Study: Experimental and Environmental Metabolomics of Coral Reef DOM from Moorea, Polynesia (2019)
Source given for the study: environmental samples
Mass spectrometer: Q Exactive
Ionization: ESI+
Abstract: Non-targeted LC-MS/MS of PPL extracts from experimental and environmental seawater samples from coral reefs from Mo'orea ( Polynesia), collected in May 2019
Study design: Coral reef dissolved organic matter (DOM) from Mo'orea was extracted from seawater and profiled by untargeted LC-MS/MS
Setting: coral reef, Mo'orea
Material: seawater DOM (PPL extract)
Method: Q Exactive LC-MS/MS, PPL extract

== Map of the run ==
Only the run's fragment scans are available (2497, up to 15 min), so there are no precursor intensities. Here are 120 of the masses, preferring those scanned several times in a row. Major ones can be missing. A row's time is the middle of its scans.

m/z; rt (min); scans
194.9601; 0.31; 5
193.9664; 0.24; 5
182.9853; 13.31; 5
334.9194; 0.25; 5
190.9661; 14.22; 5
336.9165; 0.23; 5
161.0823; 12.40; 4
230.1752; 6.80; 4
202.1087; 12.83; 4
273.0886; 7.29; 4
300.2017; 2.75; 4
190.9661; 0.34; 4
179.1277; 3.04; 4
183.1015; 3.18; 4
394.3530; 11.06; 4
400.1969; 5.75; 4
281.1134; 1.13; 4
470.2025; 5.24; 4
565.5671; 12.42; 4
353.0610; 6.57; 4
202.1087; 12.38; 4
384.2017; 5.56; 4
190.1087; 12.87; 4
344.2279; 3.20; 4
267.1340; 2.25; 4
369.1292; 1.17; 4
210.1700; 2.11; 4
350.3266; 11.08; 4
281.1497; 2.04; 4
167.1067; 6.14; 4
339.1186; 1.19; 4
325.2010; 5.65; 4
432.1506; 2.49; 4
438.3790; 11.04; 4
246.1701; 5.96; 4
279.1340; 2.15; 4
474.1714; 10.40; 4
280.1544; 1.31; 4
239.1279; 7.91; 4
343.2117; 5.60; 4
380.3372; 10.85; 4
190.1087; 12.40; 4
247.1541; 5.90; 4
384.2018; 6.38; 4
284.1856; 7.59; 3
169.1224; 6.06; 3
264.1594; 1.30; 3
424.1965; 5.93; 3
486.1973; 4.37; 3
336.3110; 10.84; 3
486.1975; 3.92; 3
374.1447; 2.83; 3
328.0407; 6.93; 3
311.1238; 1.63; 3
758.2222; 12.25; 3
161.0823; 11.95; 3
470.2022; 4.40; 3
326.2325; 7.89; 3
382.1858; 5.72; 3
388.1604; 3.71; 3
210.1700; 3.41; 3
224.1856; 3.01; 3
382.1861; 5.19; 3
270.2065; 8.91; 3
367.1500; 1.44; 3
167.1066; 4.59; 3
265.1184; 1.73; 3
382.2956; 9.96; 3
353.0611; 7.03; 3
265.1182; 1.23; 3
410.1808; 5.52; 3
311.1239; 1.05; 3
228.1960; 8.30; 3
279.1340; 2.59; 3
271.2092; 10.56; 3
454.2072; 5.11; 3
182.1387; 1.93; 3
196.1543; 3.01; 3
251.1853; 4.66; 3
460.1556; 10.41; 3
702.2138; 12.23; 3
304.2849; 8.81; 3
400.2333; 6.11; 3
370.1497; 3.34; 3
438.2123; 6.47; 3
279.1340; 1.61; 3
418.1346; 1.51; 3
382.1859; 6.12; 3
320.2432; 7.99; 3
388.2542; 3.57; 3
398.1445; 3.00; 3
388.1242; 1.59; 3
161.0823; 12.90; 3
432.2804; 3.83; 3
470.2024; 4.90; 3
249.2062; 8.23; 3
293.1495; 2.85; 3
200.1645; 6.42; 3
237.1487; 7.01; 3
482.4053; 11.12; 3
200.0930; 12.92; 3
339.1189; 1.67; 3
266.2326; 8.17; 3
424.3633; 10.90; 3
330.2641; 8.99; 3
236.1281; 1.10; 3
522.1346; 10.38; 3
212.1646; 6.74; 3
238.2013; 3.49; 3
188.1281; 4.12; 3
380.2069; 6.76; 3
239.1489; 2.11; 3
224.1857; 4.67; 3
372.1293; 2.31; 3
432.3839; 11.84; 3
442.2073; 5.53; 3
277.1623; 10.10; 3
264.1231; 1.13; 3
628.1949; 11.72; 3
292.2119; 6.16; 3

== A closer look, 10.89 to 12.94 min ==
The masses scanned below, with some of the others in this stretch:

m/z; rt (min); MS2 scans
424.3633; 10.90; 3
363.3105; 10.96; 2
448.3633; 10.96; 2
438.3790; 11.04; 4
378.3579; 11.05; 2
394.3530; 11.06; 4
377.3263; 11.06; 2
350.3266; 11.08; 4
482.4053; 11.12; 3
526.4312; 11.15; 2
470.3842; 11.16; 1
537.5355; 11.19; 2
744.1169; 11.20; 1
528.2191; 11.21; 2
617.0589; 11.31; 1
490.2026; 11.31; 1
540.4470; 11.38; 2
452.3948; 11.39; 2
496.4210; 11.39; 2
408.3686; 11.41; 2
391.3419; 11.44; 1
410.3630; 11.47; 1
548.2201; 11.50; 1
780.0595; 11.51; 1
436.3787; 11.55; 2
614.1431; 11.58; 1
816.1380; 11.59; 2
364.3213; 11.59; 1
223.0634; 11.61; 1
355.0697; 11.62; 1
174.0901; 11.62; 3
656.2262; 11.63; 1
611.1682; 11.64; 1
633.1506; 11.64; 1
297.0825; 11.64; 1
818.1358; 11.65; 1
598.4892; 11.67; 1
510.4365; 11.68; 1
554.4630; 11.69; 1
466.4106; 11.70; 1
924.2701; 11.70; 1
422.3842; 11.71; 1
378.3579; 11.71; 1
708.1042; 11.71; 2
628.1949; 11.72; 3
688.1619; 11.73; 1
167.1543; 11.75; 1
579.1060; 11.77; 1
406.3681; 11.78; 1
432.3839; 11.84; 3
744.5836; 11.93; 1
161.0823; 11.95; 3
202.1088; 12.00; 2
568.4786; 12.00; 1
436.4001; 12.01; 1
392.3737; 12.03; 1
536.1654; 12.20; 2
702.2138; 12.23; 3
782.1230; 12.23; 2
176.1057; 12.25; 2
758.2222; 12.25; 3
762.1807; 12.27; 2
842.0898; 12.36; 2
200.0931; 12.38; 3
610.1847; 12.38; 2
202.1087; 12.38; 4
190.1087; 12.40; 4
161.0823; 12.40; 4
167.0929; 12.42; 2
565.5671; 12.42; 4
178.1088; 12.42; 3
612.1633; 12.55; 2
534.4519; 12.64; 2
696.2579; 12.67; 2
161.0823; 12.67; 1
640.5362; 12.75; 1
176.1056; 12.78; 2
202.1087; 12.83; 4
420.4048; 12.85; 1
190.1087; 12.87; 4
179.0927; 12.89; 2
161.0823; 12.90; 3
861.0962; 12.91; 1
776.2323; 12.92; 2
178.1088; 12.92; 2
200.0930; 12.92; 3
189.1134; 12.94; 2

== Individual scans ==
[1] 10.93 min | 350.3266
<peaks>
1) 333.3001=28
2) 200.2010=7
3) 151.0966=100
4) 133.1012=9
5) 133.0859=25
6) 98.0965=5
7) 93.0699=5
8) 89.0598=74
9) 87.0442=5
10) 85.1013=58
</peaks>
[M+NH4]+ of C19H40O4; a weak lead is 2-[2-(2-tridecoxyethoxy)ethoxy]ethanol, CCCCCCCCCCCCCOCCOCCOCCO or something close to it. Estimated probability 0.56.
Peak assignments: 333.3001 = C19H41O4+ (NH3 lost); 151.0966 = C6H15O4+; 133.1012 = C10H13+; 93.0699 = C7H9+; 87.0442 = C4H7O2+; 85.1013 = C6H13+

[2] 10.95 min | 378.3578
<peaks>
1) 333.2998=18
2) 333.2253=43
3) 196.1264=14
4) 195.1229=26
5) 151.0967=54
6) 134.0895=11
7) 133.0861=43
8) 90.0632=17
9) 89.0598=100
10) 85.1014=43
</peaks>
[M+NH4]+ of C21H44O4; a weak lead is 2-[2-(2-pentadecoxyethoxy)ethoxy]ethanol, CCCCCCCCCCCCCCCOCCOCCOCCO or something close to it. Estimated probability 0.51. Class: Organooxygen compounds.
Peak assignments: 333.2998 = C19H41O4+ (C2H7N lost); 151.0967 = C6H15O4+; 85.1014 = C6H13+
Structure candidates for C21H44O4 [M+NH4]+, most likely first: 2-[2-(2-pentadecoxyethoxy)ethoxy]ethanol, CCCCCCCCCCCCCCCOCCOCCOCCO (0.28); something else (0.72)

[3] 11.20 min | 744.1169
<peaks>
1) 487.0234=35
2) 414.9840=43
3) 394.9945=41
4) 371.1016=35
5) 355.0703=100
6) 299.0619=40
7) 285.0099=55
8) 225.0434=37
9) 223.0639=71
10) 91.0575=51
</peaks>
Not annotated.

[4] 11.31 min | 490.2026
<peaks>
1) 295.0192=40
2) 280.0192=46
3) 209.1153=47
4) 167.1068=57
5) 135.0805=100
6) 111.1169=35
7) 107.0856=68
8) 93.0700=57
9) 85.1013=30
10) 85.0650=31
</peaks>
By mass alone: 135.0805 C9H11O+, 111.1169 C8H15+, 107.0856 C8H11+, 93.0700 C7H9+, 85.1013 C6H13+, 85.0650 C5H9O+.

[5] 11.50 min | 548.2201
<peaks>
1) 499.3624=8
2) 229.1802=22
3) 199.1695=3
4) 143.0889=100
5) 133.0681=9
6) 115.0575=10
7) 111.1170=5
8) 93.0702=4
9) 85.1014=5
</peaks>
Reads as siloxane background ion. This scan alone may not settle the call. Estimated probability 0.93.

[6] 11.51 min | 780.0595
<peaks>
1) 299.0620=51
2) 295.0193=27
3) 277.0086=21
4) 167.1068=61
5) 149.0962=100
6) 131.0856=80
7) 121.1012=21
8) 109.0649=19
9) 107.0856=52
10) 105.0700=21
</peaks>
By mass alone: 149.0962 C10H13O+, 131.0856 C10H11+, 121.1012 C9H13+, 109.0649 C7H9O+, 107.0856 C8H11+, 105.0700 C8H9+.

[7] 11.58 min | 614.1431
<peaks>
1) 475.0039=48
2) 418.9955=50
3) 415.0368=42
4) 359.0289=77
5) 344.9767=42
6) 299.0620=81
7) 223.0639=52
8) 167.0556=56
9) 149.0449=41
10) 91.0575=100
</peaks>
By mass alone: 149.0449 C5H9O5+.

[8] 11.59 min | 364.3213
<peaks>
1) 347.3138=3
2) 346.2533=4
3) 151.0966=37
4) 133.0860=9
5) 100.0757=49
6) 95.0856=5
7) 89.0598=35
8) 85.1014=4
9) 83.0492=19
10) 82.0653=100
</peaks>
Ion formula C23H42NO2+; adduct and structure open. This scan alone may not settle the call. Estimated probability 0.97.
Peak assignments: 100.0757 = C5H10NO+; 95.0856 = C7H11+; 83.0492 = C5H7O+; 82.0653 = C5H8N+

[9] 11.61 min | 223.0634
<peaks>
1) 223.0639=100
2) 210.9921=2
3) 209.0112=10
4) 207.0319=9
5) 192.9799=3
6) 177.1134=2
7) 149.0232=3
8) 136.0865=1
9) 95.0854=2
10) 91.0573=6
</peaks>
By mass alone: 136.0865 C7H10N3+, 95.0854 C7H11+.

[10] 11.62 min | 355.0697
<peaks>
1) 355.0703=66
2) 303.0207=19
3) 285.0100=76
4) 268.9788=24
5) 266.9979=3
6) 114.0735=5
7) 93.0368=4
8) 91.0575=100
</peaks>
Reads as siloxane background ion. Estimated probability 0.95.

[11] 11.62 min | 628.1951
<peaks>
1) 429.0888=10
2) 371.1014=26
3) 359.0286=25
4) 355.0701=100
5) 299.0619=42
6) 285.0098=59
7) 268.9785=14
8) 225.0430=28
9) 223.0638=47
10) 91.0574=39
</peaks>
Reads as siloxane background ion. Estimated probability 0.95.

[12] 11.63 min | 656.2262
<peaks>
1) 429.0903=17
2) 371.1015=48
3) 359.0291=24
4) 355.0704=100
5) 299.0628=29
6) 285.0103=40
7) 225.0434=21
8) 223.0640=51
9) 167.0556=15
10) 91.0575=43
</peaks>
Reads as siloxane background ion. Estimated probability 0.95.

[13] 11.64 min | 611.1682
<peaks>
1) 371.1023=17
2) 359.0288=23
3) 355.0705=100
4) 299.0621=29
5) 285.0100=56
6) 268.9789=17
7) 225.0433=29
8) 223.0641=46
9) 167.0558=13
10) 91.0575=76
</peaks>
Reads as siloxane background ion. Estimated probability 0.95.

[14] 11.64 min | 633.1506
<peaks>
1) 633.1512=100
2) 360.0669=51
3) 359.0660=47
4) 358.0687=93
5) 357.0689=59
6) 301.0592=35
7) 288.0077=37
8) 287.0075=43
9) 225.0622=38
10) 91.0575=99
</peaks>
Unassigned.

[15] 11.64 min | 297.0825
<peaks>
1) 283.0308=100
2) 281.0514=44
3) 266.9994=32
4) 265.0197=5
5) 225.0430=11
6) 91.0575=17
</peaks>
Probably not a sample metabolite as such: iron adduct ion, FeC10H25O4S+. Estimated probability 0.68.

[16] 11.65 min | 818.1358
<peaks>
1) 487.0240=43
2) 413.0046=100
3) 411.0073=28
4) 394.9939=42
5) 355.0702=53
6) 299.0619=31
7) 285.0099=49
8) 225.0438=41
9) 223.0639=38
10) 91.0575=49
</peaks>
Reads as siloxane background ion. This scan alone may not settle the call. Estimated probability 0.93.

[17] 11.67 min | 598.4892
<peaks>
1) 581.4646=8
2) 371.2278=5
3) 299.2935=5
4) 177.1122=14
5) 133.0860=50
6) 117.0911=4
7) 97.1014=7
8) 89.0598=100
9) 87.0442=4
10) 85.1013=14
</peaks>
[M+NH4]+ of C31H64O9; a weak lead is CCCCCCCCCCCCCCCOCCOCCOCCOCCOCCOCCOCCOCCO or something close to it. Estimated probability 0.68. Class: Organooxygen compounds.
Peak assignments: 581.4646 = C31H65O9+ (NH3 lost); 371.2278 = C16H35O9+; 299.2935 = C19H39O2+; 97.1014 = C7H13+; 85.1013 = C6H13+

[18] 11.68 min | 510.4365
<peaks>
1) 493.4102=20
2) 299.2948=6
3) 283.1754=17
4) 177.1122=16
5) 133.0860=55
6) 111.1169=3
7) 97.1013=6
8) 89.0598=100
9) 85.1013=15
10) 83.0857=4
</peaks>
[M+NH4]+ of C27H56O7; a weak lead is CCCCCCCCCCCCCCCOCCOCCOCCOCCOCCOCCO or something close to it. Estimated probability 0.51. Class: Organooxygen compounds.
Peak assignments: 493.4102 = C27H57O7+ (NH3 lost); 283.1754 = C12H27O7+; 97.1013 = C7H13+; 85.1013 = C6H13+; 83.0857 = C6H11+

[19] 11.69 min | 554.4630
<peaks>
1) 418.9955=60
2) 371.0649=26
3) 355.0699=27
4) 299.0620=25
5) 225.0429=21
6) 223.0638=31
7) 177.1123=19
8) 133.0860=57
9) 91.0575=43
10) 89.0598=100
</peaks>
[M+NH4]+ of C29H60O8; a weak lead is CCCCCCCCCCCCCCCOCCOCCOCCOCCOCCOCCOCCO or something close to it.

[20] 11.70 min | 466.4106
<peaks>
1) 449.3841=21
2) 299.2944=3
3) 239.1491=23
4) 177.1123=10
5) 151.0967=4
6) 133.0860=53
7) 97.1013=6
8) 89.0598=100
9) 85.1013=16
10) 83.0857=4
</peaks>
[M+NH4]+ of C25H52O6; a weak lead is CCCCCCCCCCCCCCCOCCOCCOCCOCCOCCO or something close to it. Estimated probability 0.54.
Peak assignments: 449.3841 = C25H53O6+ (NH3 lost); 239.1491 = C10H23O6+; 151.0967 = C6H15O4+; 97.1013 = C7H13+; 85.1013 = C6H13+

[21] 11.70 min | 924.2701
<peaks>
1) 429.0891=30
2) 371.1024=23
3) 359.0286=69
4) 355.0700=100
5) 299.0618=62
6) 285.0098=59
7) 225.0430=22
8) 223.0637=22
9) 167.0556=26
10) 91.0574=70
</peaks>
Reads as siloxane background ion. Estimated probability 0.95.

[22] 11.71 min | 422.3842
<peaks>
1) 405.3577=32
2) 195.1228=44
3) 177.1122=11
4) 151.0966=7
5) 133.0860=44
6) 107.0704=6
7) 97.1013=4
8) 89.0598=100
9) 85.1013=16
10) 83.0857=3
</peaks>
[M+NH4]+ of C23H48O5; a weak lead is 2-[2-[2-(2-pentadecoxyethoxy)ethoxy]ethoxy]ethanol, CCCCCCCCCCCCCCCOCCOCCOCCOCCO or something close to it. Estimated probability 0.56. Class: Organooxygen compounds.
Peak assignments: 405.3577 = C23H49O5+ (NH3 lost); 195.1228 = C8H19O5+; 151.0966 = C6H15O4+; 107.0704 = C4H11O3+; 85.1013 = C6H13+

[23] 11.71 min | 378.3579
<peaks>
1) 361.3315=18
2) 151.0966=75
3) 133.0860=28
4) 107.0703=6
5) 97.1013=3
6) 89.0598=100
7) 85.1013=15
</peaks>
[M+NH4]+ of C21H44O4; a weak lead is 2-[2-(2-pentadecoxyethoxy)ethoxy]ethanol, CCCCCCCCCCCCCCCOCCOCCOCCO or something close to it. Estimated probability 0.66.
Peak assignments: 361.3315 = C21H45O4+ (NH3 lost); 151.0966 = C6H15O4+; 107.0703 = C4H11O3+; 85.1013 = C6H13+

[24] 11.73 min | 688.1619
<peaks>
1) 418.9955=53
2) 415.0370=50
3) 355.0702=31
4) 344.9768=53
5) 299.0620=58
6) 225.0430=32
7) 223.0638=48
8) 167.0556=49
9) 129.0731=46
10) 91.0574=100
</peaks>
Reads as siloxane background ion. Estimated probability 0.95.

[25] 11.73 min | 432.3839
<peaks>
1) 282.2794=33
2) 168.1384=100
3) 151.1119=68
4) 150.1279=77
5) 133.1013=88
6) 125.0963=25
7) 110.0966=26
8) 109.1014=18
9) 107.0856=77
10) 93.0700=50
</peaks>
Ion formula C28H50NO2+; adduct and structure open. Estimated probability 1.00.
Peak assignments: 282.2794 = C18H36NO+; 168.1384 = C10H18NO+; 151.1119 = C10H15O+; 150.1279 = C10H16N+; 133.1013 = C10H13+; 125.0963 = C8H13O+; 110.0966 = C7H12N+; 109.1014 = C8H13+; 107.0856 = C8H11+; 93.0700 = C7H9+

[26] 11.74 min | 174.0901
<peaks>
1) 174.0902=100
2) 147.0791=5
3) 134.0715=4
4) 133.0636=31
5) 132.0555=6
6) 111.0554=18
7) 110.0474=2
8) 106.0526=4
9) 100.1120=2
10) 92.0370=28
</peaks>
Losses from the precursor: HCN to 147.0791. By mass alone: 134.0715 C7H8N3+, 132.0555 C7H6N3+, 100.1120 C6H14N+.

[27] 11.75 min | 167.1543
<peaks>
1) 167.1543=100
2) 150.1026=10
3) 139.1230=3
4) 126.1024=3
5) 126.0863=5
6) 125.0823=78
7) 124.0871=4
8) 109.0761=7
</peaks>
Best ion formula, uncertain: C10H19N2+. The call may need more than this one scan.

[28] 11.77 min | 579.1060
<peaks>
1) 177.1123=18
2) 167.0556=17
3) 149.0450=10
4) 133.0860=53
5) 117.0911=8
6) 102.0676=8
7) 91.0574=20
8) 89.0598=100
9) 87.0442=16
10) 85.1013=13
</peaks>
Reads as siloxane background ion. This scan alone may not settle the call. Estimated probability 0.93.

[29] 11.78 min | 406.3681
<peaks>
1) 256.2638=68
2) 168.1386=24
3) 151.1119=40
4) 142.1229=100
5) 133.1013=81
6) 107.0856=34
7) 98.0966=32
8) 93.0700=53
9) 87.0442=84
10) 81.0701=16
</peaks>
Ion formula C26H48NO2+; adduct and structure open. Estimated probability 0.98.
Peak assignments: 256.2638 = C16H34NO+; 168.1386 = C10H18NO+; 151.1119 = C10H15O+; 142.1229 = C8H16NO+; 133.1013 = C10H13+; 107.0856 = C8H11+; 98.0966 = C6H12N+; 93.0700 = C7H9+; 87.0442 = C4H7O2+; 81.0701 = C6H9+

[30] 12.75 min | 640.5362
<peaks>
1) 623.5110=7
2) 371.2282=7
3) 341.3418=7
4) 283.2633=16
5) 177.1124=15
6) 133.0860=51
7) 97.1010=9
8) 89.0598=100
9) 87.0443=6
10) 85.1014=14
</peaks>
[M+NH4]+ of C34H70O9; a weak lead is CCCCCCCCCCCCCCCCCCOCCOCCOCCOCCOCCOCCOCCOCCO or something close to it. Estimated probability 0.62. Class: Organooxygen compounds.
Peak assignments: 623.5110 = C34H71O9+ (NH3 lost); 371.2282 = C16H35O9+; 341.3418 = C22H45O2+; 283.2633 = C18H35O2+; 97.1010 = C7H13+; 87.0443 = C4H7O2+; 85.1014 = C6H13+

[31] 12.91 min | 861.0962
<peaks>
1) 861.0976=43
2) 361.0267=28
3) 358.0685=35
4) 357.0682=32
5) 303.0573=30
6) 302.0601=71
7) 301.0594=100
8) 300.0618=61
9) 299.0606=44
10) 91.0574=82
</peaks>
Unassigned.

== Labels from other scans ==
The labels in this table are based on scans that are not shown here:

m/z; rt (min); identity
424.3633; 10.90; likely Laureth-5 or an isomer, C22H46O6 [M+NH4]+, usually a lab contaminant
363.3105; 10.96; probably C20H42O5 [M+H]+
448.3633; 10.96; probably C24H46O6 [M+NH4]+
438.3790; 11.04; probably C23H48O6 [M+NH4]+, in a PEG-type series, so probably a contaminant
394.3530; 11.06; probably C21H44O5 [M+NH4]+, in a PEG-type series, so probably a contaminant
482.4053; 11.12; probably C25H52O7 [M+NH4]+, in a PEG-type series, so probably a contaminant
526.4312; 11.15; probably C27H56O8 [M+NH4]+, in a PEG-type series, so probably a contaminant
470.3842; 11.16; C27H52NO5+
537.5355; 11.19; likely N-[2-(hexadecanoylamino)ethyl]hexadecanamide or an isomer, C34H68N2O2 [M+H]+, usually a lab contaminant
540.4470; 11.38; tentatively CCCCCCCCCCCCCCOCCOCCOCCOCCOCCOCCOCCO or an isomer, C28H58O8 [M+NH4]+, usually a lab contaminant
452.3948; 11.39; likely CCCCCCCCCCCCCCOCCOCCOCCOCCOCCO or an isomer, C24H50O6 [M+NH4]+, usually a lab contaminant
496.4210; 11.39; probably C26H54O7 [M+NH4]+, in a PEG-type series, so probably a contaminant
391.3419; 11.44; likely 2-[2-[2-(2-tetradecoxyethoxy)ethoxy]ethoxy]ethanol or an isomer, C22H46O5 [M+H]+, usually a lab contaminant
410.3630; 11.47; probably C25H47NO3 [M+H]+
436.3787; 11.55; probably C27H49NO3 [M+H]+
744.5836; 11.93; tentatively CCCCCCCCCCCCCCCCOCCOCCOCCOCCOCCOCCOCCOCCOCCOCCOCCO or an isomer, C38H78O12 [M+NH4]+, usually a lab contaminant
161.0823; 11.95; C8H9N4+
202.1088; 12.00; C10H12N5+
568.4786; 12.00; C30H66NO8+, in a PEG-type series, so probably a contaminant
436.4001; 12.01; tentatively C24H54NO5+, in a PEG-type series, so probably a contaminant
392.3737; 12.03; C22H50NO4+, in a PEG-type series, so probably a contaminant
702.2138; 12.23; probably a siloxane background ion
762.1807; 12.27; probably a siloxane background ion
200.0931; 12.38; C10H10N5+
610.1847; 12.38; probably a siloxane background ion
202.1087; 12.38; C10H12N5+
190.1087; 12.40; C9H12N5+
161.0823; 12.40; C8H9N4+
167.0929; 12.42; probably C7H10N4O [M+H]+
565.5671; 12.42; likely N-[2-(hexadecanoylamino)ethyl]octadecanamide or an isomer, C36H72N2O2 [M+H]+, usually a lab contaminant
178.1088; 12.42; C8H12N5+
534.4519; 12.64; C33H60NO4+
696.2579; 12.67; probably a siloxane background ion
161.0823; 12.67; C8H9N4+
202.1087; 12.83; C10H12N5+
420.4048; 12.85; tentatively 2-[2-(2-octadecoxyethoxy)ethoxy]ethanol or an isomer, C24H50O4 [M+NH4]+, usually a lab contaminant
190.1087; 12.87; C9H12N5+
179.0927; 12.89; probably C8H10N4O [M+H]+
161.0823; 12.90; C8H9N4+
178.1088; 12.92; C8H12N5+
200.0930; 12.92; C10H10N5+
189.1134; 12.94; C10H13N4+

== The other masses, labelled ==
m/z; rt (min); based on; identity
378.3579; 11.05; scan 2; tentatively 2-[2-(2-pentadecoxyethoxy)ethoxy]ethanol or an isomer, C21H44O4 [M+NH4]+, usually a lab contaminant
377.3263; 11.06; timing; probably [M+H]+ of the molecule that gives 394.3530 (C21H44O5), in a PEG-type series, so probably a contaminant
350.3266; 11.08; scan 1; tentatively 2-[2-(2-tridecoxyethoxy)ethoxy]ethanol or an isomer, C19H40O4 [M+NH4]+, usually a lab contaminant
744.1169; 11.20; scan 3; unlabelled
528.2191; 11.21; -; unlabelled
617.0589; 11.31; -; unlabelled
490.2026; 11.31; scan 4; unlabelled
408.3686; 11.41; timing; probably [M+NH4]+ of the molecule that gives 391.3419 (C22H46O5), usually a lab contaminant
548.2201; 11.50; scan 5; probably a siloxane background ion
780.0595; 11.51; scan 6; unlabelled
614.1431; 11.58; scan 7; unlabelled
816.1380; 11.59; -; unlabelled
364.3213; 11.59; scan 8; probably C23H42NO2+
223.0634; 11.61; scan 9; unlabelled
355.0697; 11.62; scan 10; probably a siloxane background ion
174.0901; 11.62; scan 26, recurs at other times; unlabelled (perhaps background, or a peak's tail)
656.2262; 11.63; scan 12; probably a siloxane background ion
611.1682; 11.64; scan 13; probably a siloxane background ion
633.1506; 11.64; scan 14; unlabelled
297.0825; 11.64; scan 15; probably an iron adduct ion
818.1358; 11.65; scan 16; probably a siloxane background ion
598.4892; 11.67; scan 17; tentatively CCCCCCCCCCCCCCCOCCOCCOCCOCCOCCOCCOCCOCCO or an isomer, C31H64O9 [M+NH4]+, usually a lab contaminant
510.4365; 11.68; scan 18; tentatively CCCCCCCCCCCCCCCOCCOCCOCCOCCOCCOCCO or an isomer, C27H56O7 [M+NH4]+, usually a lab contaminant
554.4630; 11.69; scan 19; tentatively CCCCCCCCCCCCCCCOCCOCCOCCOCCOCCOCCOCCO or an isomer, C29H60O8 [M+NH4]+, usually a lab contaminant
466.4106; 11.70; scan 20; tentatively CCCCCCCCCCCCCCCOCCOCCOCCOCCOCCO or an isomer, C25H52O6 [M+NH4]+, usually a lab contaminant
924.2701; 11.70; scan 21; probably a siloxane background ion
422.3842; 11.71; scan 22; tentatively 2-[2-[2-(2-pentadecoxyethoxy)ethoxy]ethoxy]ethanol or an isomer, C23H48O5 [M+NH4]+, usually a lab contaminant
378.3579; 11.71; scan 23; tentatively 2-[2-(2-pentadecoxyethoxy)ethoxy]ethanol or an isomer, C21H44O4 [M+NH4]+, usually a lab contaminant
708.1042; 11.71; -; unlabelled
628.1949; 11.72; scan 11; probably a siloxane background ion
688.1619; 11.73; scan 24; probably a siloxane background ion
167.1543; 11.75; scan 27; tentatively C10H19N2+
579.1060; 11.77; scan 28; probably a siloxane background ion
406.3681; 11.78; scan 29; C26H48NO2+
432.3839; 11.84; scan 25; C28H50NO2+
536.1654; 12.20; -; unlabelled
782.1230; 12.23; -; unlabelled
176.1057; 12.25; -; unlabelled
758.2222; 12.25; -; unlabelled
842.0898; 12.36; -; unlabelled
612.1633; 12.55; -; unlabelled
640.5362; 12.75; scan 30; tentatively CCCCCCCCCCCCCCCCCCOCCOCCOCCOCCOCCOCCOCCOCCO or an isomer, C34H70O9 [M+NH4]+, usually a lab contaminant
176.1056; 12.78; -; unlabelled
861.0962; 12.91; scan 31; unlabelled
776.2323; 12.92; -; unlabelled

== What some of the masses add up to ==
- At 11.06 min, 2 masses probably come from one molecule, C21H44O5, in a PEG-type series, so probably a contaminant: 394.3530 [M+NH4]+ and 377.3263 [M+H]+.
- At 11.44 min, 2 masses probably come from one molecule, likely 2-[2-[2-(2-tetradecoxyethoxy)ethoxy]ethoxy]ethanol or an isomer (C22H46O5), usually a lab contaminant: 391.3419 [M+H]+ and 408.3686 [M+NH4]+.